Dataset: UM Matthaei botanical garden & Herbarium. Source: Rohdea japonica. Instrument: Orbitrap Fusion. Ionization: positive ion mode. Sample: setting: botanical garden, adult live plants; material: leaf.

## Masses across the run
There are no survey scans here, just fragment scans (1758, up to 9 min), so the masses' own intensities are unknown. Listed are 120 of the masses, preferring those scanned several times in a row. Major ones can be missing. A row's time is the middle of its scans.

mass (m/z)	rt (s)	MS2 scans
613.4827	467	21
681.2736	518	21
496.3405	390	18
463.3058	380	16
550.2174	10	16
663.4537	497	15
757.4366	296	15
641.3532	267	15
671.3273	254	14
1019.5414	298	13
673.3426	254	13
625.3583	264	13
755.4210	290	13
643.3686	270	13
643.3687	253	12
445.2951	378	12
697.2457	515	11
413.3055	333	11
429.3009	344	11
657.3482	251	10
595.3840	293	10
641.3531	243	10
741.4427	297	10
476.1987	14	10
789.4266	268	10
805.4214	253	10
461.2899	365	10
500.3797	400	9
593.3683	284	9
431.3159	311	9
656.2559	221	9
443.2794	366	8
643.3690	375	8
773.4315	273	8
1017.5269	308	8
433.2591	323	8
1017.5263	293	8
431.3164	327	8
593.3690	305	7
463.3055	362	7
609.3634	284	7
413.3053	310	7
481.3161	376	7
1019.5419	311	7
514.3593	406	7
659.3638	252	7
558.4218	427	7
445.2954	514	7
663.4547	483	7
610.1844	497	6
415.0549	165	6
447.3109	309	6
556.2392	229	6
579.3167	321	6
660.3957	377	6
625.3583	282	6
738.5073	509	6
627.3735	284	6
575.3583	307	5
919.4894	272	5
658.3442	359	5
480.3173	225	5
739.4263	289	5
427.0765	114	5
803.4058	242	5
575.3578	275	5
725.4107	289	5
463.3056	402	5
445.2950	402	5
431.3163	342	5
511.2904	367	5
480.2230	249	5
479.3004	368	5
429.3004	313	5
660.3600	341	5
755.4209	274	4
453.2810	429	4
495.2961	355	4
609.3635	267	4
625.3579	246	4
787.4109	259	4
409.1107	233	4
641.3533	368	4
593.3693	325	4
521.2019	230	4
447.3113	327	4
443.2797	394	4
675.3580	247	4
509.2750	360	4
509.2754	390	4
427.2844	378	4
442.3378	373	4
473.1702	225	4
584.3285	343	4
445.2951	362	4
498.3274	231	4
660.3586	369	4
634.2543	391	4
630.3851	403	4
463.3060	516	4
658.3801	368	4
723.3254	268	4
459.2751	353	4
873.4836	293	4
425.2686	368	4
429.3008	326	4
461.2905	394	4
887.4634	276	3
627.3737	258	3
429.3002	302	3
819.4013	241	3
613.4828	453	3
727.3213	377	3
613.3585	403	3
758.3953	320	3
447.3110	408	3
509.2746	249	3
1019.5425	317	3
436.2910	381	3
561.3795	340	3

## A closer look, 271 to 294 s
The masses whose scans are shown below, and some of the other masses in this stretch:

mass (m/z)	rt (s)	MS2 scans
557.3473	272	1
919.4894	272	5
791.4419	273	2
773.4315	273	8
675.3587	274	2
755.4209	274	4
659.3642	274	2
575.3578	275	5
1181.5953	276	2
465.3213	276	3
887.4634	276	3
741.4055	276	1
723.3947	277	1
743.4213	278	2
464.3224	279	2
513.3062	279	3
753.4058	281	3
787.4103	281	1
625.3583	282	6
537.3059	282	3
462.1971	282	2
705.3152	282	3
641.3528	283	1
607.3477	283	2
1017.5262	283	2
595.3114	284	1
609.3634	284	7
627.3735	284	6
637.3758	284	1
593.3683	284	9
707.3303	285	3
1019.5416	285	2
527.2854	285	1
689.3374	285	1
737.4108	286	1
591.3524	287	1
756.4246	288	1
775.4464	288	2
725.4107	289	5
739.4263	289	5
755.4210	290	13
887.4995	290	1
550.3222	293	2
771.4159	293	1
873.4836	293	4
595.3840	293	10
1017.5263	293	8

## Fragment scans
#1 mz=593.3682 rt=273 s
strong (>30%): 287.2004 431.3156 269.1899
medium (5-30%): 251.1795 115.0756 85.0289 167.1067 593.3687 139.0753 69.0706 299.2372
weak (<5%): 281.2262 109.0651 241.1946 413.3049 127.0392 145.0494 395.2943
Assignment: Ion C33H53O9+, likely [M+H]+ of C33H52O9; structure open. Likely class: Steroids and steroid derivatives.
Assigned peaks:
69.0706 = C5H9+
85.0289 = C4H5O2+
109.0651 = C7H9O+
115.0756 = C6H11O2+
127.0392 = C6H7O3+
139.0753 = C8H11O2+
167.1067 = C10H15O2+
241.1946 = C18H25+
251.1795 = C19H23+
269.1899 = C19H25O+
281.2262 = C21H29+
287.2004 = C19H27O2+
299.2372 = C21H31O+
413.3049 = C27H41O3+ loss of C6H12O6
431.3156 = C27H43O4+ loss of C6H10O5
593.3687 = C33H53O9+ precursor

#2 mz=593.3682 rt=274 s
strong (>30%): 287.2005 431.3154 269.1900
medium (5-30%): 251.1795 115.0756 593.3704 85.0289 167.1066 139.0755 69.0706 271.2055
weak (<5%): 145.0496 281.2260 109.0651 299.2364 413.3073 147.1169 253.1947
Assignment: Ion C33H53O9+, likely [M+H]+ of C33H52O9; structure open. Likely class: Steroids and steroid derivatives.
Assigned peaks:
69.0706 = C5H9+
85.0289 = C4H5O2+
109.0651 = C7H9O+
115.0756 = C6H11O2+
139.0755 = C8H11O2+
145.0496 = C6H9O4+
167.1066 = C10H15O2+
251.1795 = C19H23+
269.1900 = C19H25O+
271.2055 = C19H27O+
281.2260 = C21H29+
287.2005 = C19H27O2+
299.2364 = C21H31O+
431.3154 = C27H43O4+ loss of C6H10O5
593.3704 = C33H53O9+ precursor

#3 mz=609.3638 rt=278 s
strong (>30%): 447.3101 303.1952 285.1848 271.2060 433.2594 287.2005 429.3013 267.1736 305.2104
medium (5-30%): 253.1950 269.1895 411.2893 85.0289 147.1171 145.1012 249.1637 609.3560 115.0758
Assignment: Composition C33H53O10+; not identified further. Likely class: Steroids and steroid derivatives.
Assigned peaks:
85.0289 = C4H5O2+
115.0758 = C6H11O2+
145.1012 = C11H13+
147.1171 = C11H15+
249.1637 = C19H21+
253.1950 = C19H25+
267.1736 = C19H23O+
269.1895 = C19H25O+
271.2060 = C19H27O+
285.1848 = C19H25O2+
287.2005 = C19H27O2+
303.1952 = C19H27O3+
305.2104 = C19H29O3+
411.2893 = C27H39O3+ loss of C6H14O7
429.3013 = C27H41O4+ loss of C6H12O6
433.2594 = C25H37O6+ loss of C8H16O4
447.3101 = C27H43O5+ loss of C6H10O5

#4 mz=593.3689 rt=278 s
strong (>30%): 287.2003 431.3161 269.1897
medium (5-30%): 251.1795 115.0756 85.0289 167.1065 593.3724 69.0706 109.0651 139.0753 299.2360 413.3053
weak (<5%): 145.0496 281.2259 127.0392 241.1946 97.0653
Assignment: Ion C33H53O9+, likely [M+H]+ of C33H52O9; structure open. Likely class: Steroids and steroid derivatives.
Assigned peaks:
69.0706 = C5H9+
85.0289 = C4H5O2+
109.0651 = C7H9O+
115.0756 = C6H11O2+
127.0392 = C6H7O3+
139.0753 = C8H11O2+
145.0496 = C6H9O4+
167.1065 = C10H15O2+
241.1946 = C18H25+
251.1795 = C19H23+
269.1897 = C19H25O+
281.2259 = C21H29+
287.2003 = C19H27O2+
413.3053 = C27H41O3+ loss of C6H12O6
431.3161 = C27H43O4+ loss of C6H10O5
593.3724 = C33H53O9+ precursor

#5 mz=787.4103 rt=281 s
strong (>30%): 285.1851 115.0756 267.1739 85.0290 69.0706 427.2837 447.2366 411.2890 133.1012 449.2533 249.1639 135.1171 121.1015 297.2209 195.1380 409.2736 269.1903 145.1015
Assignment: By mass alone: 145.1015 C11H13+, 135.1171 C10H15+, 133.1012 C10H13+, 121.1015 C9H13+, 115.0756 C6H11O2+. No confident formula. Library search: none.

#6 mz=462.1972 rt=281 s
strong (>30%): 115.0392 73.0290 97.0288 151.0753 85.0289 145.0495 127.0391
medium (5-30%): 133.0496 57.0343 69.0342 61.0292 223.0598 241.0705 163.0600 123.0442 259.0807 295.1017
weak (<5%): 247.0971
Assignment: Tentatively C=CCc1ccc(O)c(OC2OC(COC3OCC(O)C(O)C3O)C(O)C(O)C2O)c1 or a related isomer (C20H28O11, [M+NH4]+). Likely class: Organooxygen compounds.
Possible structures for C20H28O11 [M+NH4]+ (probability):
Forsythenside L, C=CCc1ccc(OC2OC(COC3OCC(O)C(O)C3O)C(O)C(O)C2O)c(O)c1: 11%
C=CCc1ccc(O)c(OC2OC(COC3OCC(O)C(O)C3O)C(O)C(O)C2O)c1: 11%
not listed: 78%
Assigned peaks:
57.0343 = C3H5O+
61.0292 = C2H5O2+
69.0342 = C4H5O+
73.0290 = C3H5O2+
85.0289 = C4H5O2+
97.0288 = C5H5O2+
115.0392 = C5H7O3+
123.0442 = C7H7O2+
127.0391 = C6H7O3+
133.0496 = C5H9O4+
145.0495 = C6H9O4+
151.0753 = C9H11O2+
163.0600 = C6H11O5+
223.0598 = C11H11O5+
241.0705 = C11H13O6+
259.0807 = C11H15O7+
295.1017 = C11H19O9+ loss of C9H13NO2

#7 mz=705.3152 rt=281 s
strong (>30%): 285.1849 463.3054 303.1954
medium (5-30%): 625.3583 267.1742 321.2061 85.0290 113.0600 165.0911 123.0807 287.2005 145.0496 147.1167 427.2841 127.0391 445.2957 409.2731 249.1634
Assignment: Losses from the precursor: SO3 to 625.3583. By mass alone: 165.0911 C10H13O2+, 147.1167 C11H15+, 145.0496 C6H9O4+, 127.0391 C6H7O3+, 123.0807 C8H11O+, 113.0600 C6H9O2+. Formula candidates: C38H49N4O5S2+, score 0.21. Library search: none.

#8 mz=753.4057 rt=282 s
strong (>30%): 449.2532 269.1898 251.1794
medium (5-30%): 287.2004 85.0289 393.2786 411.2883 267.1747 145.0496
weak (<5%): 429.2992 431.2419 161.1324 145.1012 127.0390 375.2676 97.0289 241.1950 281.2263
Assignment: Composition C39H61O14+; not identified further. Likely class: Steroids and steroid derivatives.
Assigned peaks:
85.0289 = C4H5O2+
145.0496 = C6H9O4+
145.1012 = C11H13+
161.1324 = C12H17+
251.1794 = C19H23+
267.1747 = C19H23O+
269.1898 = C19H25O+
287.2004 = C19H27O2+
393.2786 = C27H37O2+
429.2992 = C27H41O4+
431.2419 = C25H35O6+
449.2532 = C25H37O7+

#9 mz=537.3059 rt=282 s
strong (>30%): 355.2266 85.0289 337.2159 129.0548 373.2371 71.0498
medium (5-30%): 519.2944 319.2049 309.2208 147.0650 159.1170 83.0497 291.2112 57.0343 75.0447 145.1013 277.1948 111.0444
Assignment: Neutral formula C29H44O9 ([M+H]+); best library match Desglucouzarin, SMILES CC12CCC(OC3OC(CO)C(O)C(O)C3O)CC1CCC1C2CCC2(C)C(C3=CC(=O)OC3)CCC12O. No standard was run, so an isomer is possible. Belongs to Lipids and lipid-like molecules > Steroids and steroid derivatives.
Assigned peaks:
57.0343 = C3H5O+
71.0498 = C4H7O+
75.0447 = C3H7O2+
83.0497 = C5H7O+
85.0289 = C4H5O2+
111.0444 = C6H7O2+
129.0548 = C6H9O3+
145.1013 = C11H13+
147.0650 = C6H11O4+
159.1170 = C12H15+
277.1948 = C21H25+
291.2112 = C22H27+
309.2208 = C22H29O+
355.2266 = C23H31O3+ loss of C6H14O6
373.2371 = C23H33O4+ loss of C6H12O5
519.2944 = C29H43O8+ loss of H2O

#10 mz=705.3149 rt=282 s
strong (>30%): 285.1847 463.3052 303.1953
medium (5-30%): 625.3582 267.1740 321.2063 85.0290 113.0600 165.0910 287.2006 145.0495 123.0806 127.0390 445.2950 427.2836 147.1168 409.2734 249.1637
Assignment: Losses from the precursor: SO3 to 625.3582. By mass alone: 165.0910 C10H13O2+, 147.1168 C11H15+, 145.0495 C6H9O4+, 127.0390 C6H7O3+, 123.0806 C8H11O+, 113.0600 C6H9O2+. Formula candidates: C38H49N4O5S2+, score 0.26. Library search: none.

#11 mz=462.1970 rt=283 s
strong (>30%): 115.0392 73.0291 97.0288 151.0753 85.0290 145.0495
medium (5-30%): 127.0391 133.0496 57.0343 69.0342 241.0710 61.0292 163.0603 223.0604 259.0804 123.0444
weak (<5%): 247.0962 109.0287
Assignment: Tentatively C=CCc1ccc(O)c(OC2OC(COC3OCC(O)C(O)C3O)C(O)C(O)C2O)c1 or a related isomer (C20H28O11, [M+NH4]+). Likely class: Organooxygen compounds.
Possible structures for C20H28O11 [M+NH4]+ (probability):
Forsythenside L, C=CCc1ccc(OC2OC(COC3OCC(O)C(O)C3O)C(O)C(O)C2O)c(O)c1: 11%
C=CCc1ccc(O)c(OC2OC(COC3OCC(O)C(O)C3O)C(O)C(O)C2O)c1: 11%
not listed: 78%
Assigned peaks:
57.0343 = C3H5O+
61.0292 = C2H5O2+
69.0342 = C4H5O+
73.0291 = C3H5O2+
85.0290 = C4H5O2+
97.0288 = C5H5O2+
115.0392 = C5H7O3+
123.0444 = C7H7O2+
127.0391 = C6H7O3+
133.0496 = C5H9O4+
145.0495 = C6H9O4+
151.0753 = C9H11O2+
163.0603 = C6H11O5+
223.0604 = C11H11O5+
241.0710 = C11H13O6+
247.0962 = C14H15O4+
259.0804 = C11H15O7+

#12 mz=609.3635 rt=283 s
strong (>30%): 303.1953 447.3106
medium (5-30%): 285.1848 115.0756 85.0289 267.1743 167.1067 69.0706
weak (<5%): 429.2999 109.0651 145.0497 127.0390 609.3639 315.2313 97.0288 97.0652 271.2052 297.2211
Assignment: Ion C33H53O10+, likely [M+H]+ of C33H52O10; structure open.
Assigned peaks:
69.0706 = C5H9+
85.0289 = C4H5O2+
109.0651 = C7H9O+
115.0756 = C6H11O2+
145.0497 = C6H9O4+
167.1067 = C10H15O2+
267.1743 = C19H23O+
285.1848 = C19H25O2+
303.1953 = C19H27O3+
429.2999 = C27H41O4+ loss of C6H12O6
447.3106 = C27H43O5+ loss of C6H10O5
609.3639 = C33H53O10+ precursor

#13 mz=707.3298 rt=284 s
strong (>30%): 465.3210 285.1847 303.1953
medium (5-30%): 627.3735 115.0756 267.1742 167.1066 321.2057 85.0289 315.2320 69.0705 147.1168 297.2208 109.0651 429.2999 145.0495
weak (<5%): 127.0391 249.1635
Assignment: Losses from the precursor: SO3 to 627.3735. By mass alone: 147.1168 C11H15+, 145.0495 C6H9O4+, 115.0756 C6H11O2+, 109.0651 C7H9O+, 85.0289 C4H5O2+. Formula candidates: C33H55O14S+, score 0.13; C36H51O14+, score 0.08. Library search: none.

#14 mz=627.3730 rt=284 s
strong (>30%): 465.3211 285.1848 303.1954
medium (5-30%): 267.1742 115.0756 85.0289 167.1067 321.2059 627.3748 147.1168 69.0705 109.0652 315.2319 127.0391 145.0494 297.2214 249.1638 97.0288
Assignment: Composition C33H55O11+; not identified further. Likely class: Steroids and steroid derivatives.
Assigned peaks:
69.0705 = C5H9+
85.0289 = C4H5O2+
97.0288 = C5H5O2+
109.0652 = C7H9O+
115.0756 = C6H11O2+
127.0391 = C6H7O3+
145.0494 = C6H9O4+
147.1168 = C11H15+
167.1067 = C10H15O2+
249.1638 = C19H21+
267.1742 = C19H23O+
285.1848 = C19H25O2+
297.2214 = C21H29O+
303.1954 = C19H27O3+
315.2319 = C21H31O2+
321.2059 = C19H29O4+
465.3211 = C27H45O6+ loss of C6H10O5
627.3748 = C33H55O11+ precursor

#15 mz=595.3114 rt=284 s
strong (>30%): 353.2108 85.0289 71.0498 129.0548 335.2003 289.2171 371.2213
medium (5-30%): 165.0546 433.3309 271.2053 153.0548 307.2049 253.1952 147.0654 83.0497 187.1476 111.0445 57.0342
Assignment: Ion C31H47O11+, likely [M+H]+ of C31H46O11; structure open. Likely class: Steroids and steroid derivatives.
Possible structures for C31H46O11 [M+H]+ (probability):
CC(=O)OC1CC2(O)C3CCC4(O)CC(OC5OC(C)C(O)C(O)C5O)CCC4(C)C3CCC2(C)C1C1=CC(=O)OC1 (in silico): 13%
not listed: 87%
Assigned peaks:
57.0342 = C3H5O+
71.0498 = C4H7O+
83.0497 = C5H7O+
85.0289 = C4H5O2+
111.0445 = C6H7O2+
129.0548 = C6H9O3+
147.0654 = C6H11O4+
153.0548 = C8H9O3+
165.0546 = C9H9O3+
187.1476 = C14H19+
253.1952 = C19H25+
271.2053 = C19H27O+
289.2171 = C19H29O2+
307.2049 = C22H27O+
353.2108 = C23H29O3+
371.2213 = C23H31O4+
433.3309 = C27H45O4+ loss of C4H2O7

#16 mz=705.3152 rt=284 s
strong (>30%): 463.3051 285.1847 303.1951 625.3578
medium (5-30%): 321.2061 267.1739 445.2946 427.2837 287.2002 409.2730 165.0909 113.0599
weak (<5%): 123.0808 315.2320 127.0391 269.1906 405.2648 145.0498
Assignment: Losses from the precursor: SO3 to 625.3578. By mass alone: 113.0599 C6H9O2+. Formula candidates: C38H49N4O5S2+, score 0.25. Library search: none.

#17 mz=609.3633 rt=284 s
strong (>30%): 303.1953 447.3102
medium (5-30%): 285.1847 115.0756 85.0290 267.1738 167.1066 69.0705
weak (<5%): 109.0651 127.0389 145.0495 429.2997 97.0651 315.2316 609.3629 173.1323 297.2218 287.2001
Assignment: Ion C33H53O10+, likely [M+H]+ of C33H52O10; structure open.
Assigned peaks:
69.0705 = C5H9+
85.0290 = C4H5O2+
109.0651 = C7H9O+
115.0756 = C6H11O2+
127.0389 = C6H7O3+
145.0495 = C6H9O4+
167.1066 = C10H15O2+
267.1738 = C19H23O+
285.1847 = C19H25O2+
303.1953 = C19H27O3+
429.2997 = C27H41O4+ loss of C6H12O6
447.3102 = C27H43O5+ loss of C6H10O5
609.3629 = C33H53O10+ precursor

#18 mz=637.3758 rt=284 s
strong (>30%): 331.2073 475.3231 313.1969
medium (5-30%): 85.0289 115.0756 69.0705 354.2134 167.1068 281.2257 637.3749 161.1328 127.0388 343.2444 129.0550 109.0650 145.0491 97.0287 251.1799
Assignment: Losses from the precursor: C6H10O5 to 475.3231. By mass alone: 167.1068 C10H15O2+, 161.1328 C12H17+, 129.0550 C6H9O3+, 127.0388 C6H7O3+, 115.0756 C6H11O2+, 109.0650 C7H9O+, 97.0287 C5H5O2+, 85.0289 C4H5O2+. No confident formula. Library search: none.

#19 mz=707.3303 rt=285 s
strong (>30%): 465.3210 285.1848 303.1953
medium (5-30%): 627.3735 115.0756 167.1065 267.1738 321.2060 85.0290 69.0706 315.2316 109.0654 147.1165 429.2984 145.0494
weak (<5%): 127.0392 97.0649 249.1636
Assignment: Losses from the precursor: SO3 to 627.3735. By mass alone: 147.1165 C11H15+, 145.0494 C6H9O4+, 115.0756 C6H11O2+. Formula candidates: C33H55O14S+, score 0.14. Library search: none.

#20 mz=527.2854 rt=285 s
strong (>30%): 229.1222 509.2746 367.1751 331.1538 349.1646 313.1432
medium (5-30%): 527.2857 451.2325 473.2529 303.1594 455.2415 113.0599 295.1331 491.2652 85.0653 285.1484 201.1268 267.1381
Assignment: Composition C27H43O10+; not identified further.
Assigned peaks:
85.0653 = C5H9O+
113.0599 = C6H9O2+
201.1268 = C14H17O+
229.1222 = C15H17O2+
267.1381 = C18H19O2+
285.1484 = C18H21O3+
303.1594 = C18H23O4+
349.1646 = C19H25O6+ loss of C8H18O4
367.1751 = C19H27O7+ loss of C8H16O3
451.2325 = C24H35O8+ loss of C3H8O2
473.2529 = C27H37O7+ loss of 3 H2O
491.2652 = C27H39O8+ loss of 2 H2O
509.2746 = C27H41O9+ loss of H2O
527.2857 = C27H43O10+ precursor

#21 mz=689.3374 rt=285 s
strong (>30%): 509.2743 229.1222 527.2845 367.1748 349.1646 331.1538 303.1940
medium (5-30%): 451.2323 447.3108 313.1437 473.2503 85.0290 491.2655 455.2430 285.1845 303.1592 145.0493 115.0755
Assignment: Best ion formula, uncertain: C33H53O15+.
Possible structures for C33H52O15 [M+H]+ (probability):
CC1COC2(CC1OC1OC(CO)C(O)C(O)C1O)OC1CC3C4C(O)C(=O)C5(O)C(O)C(O)C(O)C(O)C5(C)C4CCC3(C)C1C2C: 10%
not listed: 90%
Assigned peaks:
85.0290 = C4H5O2+
115.0755 = C6H11O2+
145.0493 = C6H9O4+
229.1222 = C15H17O2+
285.1845 = C19H25O2+
303.1592 = C18H23O4+
313.1437 = C19H21O4+
331.1538 = C19H23O5+
349.1646 = C19H25O6+
367.1748 = C19H27O7+
447.3108 = C27H43O5+
451.2323 = C24H35O8+
491.2655 = C27H39O8+ loss of C6H14O7
509.2743 = C27H41O9+ loss of C6H12O6
527.2845 = C27H43O10+ loss of C6H10O5

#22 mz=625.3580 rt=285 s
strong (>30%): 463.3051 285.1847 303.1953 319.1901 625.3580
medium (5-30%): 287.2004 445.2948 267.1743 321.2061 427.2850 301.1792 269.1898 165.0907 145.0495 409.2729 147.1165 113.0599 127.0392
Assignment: Composition C33H53O11+; not identified further. Likely class: Steroids and steroid derivatives.
Assigned peaks:
113.0599 = C6H9O2+
127.0392 = C6H7O3+
145.0495 = C6H9O4+
147.1165 = C11H15+
165.0907 = C10H13O2+
267.1743 = C19H23O+
269.1898 = C19H25O+
285.1847 = C19H25O2+
287.2004 = C19H27O2+
301.1792 = C19H25O3+
303.1953 = C19H27O3+
319.1901 = C19H27O4+
321.2061 = C19H29O4+
427.2850 = C27H39O4+ loss of C6H14O7
445.2948 = C27H41O5+ loss of C6H12O6
463.3051 = C27H43O6+ loss of C6H10O5
625.3580 = C33H53O11+ precursor

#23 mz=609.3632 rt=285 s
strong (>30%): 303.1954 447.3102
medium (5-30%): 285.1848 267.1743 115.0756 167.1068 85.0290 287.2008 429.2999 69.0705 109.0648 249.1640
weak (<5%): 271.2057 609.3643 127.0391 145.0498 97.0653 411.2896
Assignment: Ion C33H53O10+, likely [M+H]+ of C33H52O10; structure open.
Assigned peaks:
69.0705 = C5H9+
85.0290 = C4H5O2+
109.0648 = C7H9O+
115.0756 = C6H11O2+
167.1068 = C10H15O2+
249.1640 = C19H21+
267.1743 = C19H23O+
271.2057 = C19H27O+
285.1848 = C19H25O2+
287.2008 = C19H27O2+
303.1954 = C19H27O3+
429.2999 = C27H41O4+ loss of C6H12O6
447.3102 = C27H43O5+ loss of C6H10O5
609.3643 = C33H53O10+ precursor

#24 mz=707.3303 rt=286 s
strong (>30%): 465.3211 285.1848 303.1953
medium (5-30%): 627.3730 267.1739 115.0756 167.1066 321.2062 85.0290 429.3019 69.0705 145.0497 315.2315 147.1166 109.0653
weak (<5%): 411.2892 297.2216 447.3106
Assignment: Losses from the precursor: SO3 to 627.3730. By mass alone: 147.1166 C11H15+, 145.0497 C6H9O4+, 115.0756 C6H11O2+, 109.0653 C7H9O+. Formula candidates: C33H55O14S+, score 0.45; C40H48N2NaO8+, score 0.10. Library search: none.

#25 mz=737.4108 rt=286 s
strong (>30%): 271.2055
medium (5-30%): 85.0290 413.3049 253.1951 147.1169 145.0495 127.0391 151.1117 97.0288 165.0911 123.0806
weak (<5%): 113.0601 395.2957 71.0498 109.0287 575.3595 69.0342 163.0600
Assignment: Ion C39H61O13+, likely [M+H]+ of C39H60O13; structure open. Likely class: Steroids and steroid derivatives.
Assigned peaks:
85.0290 = C4H5O2+
97.0288 = C5H5O2+
113.0601 = C6H9O2+
123.0806 = C8H11O+
127.0391 = C6H7O3+
145.0495 = C6H9O4+
147.1169 = C11H15+
151.1117 = C10H15O+
165.0911 = C10H13O2+
253.1951 = C19H25+
271.2055 = C19H27O+
413.3049 = C27H41O3+

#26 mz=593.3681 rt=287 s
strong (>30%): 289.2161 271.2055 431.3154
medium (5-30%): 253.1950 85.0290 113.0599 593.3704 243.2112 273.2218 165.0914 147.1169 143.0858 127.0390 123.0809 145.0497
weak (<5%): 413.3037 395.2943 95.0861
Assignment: Composition C33H53O9+; not identified further. Likely class: Steroids and steroid derivatives.
Assigned peaks:
85.0290 = C4H5O2+
95.0861 = C7H11+
113.0599 = C6H9O2+
123.0809 = C8H11O+
127.0390 = C6H7O3+
143.0858 = C11H11+
145.0497 = C6H9O4+
147.1169 = C11H15+
165.0914 = C10H13O2+
243.2112 = C18H27+
253.1950 = C19H25+
271.2055 = C19H27O+
273.2218 = C19H29O+
289.2161 = C19H29O2+
395.2943 = C27H39O2+ loss of C6H14O7
431.3154 = C27H43O4+ loss of C6H10O5
593.3704 = C33H53O9+ precursor

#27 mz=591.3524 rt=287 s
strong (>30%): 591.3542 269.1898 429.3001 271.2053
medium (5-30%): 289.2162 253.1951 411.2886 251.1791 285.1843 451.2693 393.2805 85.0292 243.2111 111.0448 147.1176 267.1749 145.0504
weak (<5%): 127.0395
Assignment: Elutes with scan 12, and together they fit one molecule, C33H52O10, as [M+H]+ there and [M+H-H2O]+ here. That would make the ion C33H51O9+.
Possible structures for C33H50O9 [M+H]+ (probability):
C=C(CCC1=C(C)C2C(CC3C4CC=C5CC(O)CC(O)C5(C)C4CCC32C)O1)COC1OC(CO)C(O)C(O)C1O: 38%
not listed: 62%
Assigned peaks:
85.0292 = C4H5O2+
111.0448 = C6H7O2+
127.0395 = C6H7O3+
145.0504 = C6H9O4+
147.1176 = C11H15+
243.2111 = C18H27+
251.1791 = C19H23+
253.1951 = C19H25+
267.1749 = C19H23O+
269.1898 = C19H25O+
271.2053 = C19H27O+
285.1843 = C19H25O2+
289.2162 = C19H29O2+
411.2886 = C27H39O3+ loss of C6H12O6
429.3001 = C27H41O4+ loss of C6H10O5
451.2693 = C25H39O7+ loss of C8H12O2
591.3542 = C33H51O9+ precursor

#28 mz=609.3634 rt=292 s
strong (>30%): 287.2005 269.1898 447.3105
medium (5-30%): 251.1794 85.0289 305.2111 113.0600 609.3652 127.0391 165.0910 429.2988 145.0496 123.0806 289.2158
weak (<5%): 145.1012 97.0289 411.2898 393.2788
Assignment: Level 3: related to the [M+H]+ ion of (1beta,3beta,9xi,11alpha,14xi)-1,3,11-Trihydroxyfurosta-5,20(22),25-trien-27-yl beta-D-glucopyranoside, C=C(CCC1=C(C)C2C(CC3C4CC=C5CC(O)CC(O)C5(C)C4C(O)CC32C)O1)COC1OC(CO)C(O)C(O)C1O, with +H2 (+2.0157 Da). 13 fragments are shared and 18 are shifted. Likely C33H52O10, observed as [M+H]+. Treat the relationship as a lead only.
Assigned peaks:
85.0289 = C4H5O2+
97.0289 = C5H5O2+
113.0600 = C6H9O2+
123.0806 = C8H11O+
127.0391 = C6H7O3+
145.0496 = C6H9O4+
145.1012 = C11H13+
165.0910 = C10H13O2+
251.1794 = C19H23+
269.1898 = C19H25O+
287.2005 = C19H27O2+
305.2111 = C19H29O3+
411.2898 = C27H39O3+ loss of C6H14O7
447.3105 = C27H43O5+ loss of C6H10O5
609.3652 = C33H53O10+ precursor

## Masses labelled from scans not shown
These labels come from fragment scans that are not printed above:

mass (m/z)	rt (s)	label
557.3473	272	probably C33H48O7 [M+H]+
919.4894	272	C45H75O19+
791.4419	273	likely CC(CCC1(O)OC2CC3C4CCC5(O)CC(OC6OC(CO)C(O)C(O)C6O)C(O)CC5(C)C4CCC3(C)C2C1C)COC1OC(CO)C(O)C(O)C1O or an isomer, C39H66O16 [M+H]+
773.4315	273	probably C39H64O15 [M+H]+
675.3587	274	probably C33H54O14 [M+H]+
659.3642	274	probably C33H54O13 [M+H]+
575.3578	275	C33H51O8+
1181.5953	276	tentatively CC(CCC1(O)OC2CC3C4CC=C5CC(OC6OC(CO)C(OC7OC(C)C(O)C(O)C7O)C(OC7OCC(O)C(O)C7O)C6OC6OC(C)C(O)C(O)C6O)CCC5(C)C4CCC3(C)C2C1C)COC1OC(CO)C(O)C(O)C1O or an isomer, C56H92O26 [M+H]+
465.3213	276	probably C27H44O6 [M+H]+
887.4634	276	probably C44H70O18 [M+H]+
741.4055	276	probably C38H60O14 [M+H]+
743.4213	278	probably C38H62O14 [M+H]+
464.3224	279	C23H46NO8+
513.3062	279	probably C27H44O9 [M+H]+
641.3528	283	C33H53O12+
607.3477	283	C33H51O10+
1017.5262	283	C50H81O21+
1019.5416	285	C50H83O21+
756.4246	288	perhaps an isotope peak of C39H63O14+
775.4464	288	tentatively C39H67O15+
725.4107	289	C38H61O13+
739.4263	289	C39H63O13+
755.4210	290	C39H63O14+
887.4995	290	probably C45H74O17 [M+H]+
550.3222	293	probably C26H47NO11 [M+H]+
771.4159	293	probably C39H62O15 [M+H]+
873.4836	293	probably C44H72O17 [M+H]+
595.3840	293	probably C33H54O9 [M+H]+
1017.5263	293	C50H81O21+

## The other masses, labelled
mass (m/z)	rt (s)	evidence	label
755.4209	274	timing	probably [M+H-2H2O]+ of the molecule that gives 791.4419 (C39H66O16)
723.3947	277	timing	probably [M+H-H2O]+ of the molecule that gives 741.4055 (C38H60O14)
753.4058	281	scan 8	C39H61O14+
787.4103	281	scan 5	unknown
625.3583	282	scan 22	C33H53O11+
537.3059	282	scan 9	putatively Desglucouzarin or an isomer, C29H44O9 [M+H]+
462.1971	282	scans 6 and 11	tentatively C=CCc1ccc(O)c(OC2OC(COC3OCC(O)C(O)C3O)C(O)C(O)C2O)c1 or an isomer, C20H28O11 [M+NH4]+
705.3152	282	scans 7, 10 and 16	unknown
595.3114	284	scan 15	probably C31H46O11 [M+H]+
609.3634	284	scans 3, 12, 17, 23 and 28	probably C33H52O10 [M+H]+
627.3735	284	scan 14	C33H55O11+
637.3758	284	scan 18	unknown
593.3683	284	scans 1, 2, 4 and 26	probably C33H52O9 [M+H]+
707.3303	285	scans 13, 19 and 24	unknown
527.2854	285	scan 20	C27H43O10+
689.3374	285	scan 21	tentatively C33H53O15+
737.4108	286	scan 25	probably C39H60O13 [M+H]+
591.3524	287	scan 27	probably C33H50O9 [M+H]+

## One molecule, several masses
- At 273 s, 2 masses probably come from one molecule, likely CC(CCC1(O)OC2CC3C4CCC5(O)CC(OC6OC(CO)C(O)C(O)C6O)C(O)CC5(C)C4CCC3(C)C2C1C)COC1OC(CO)C(O)C(O)C1O or an isomer (C39H66O16): 791.4419 [M+H]+ and 755.4209 [M+H-2H2O]+.
- At 276 s, 2 masses probably come from one molecule, C38H60O14: 741.4055 [M+H]+ and 723.3947 [M+H-H2O]+.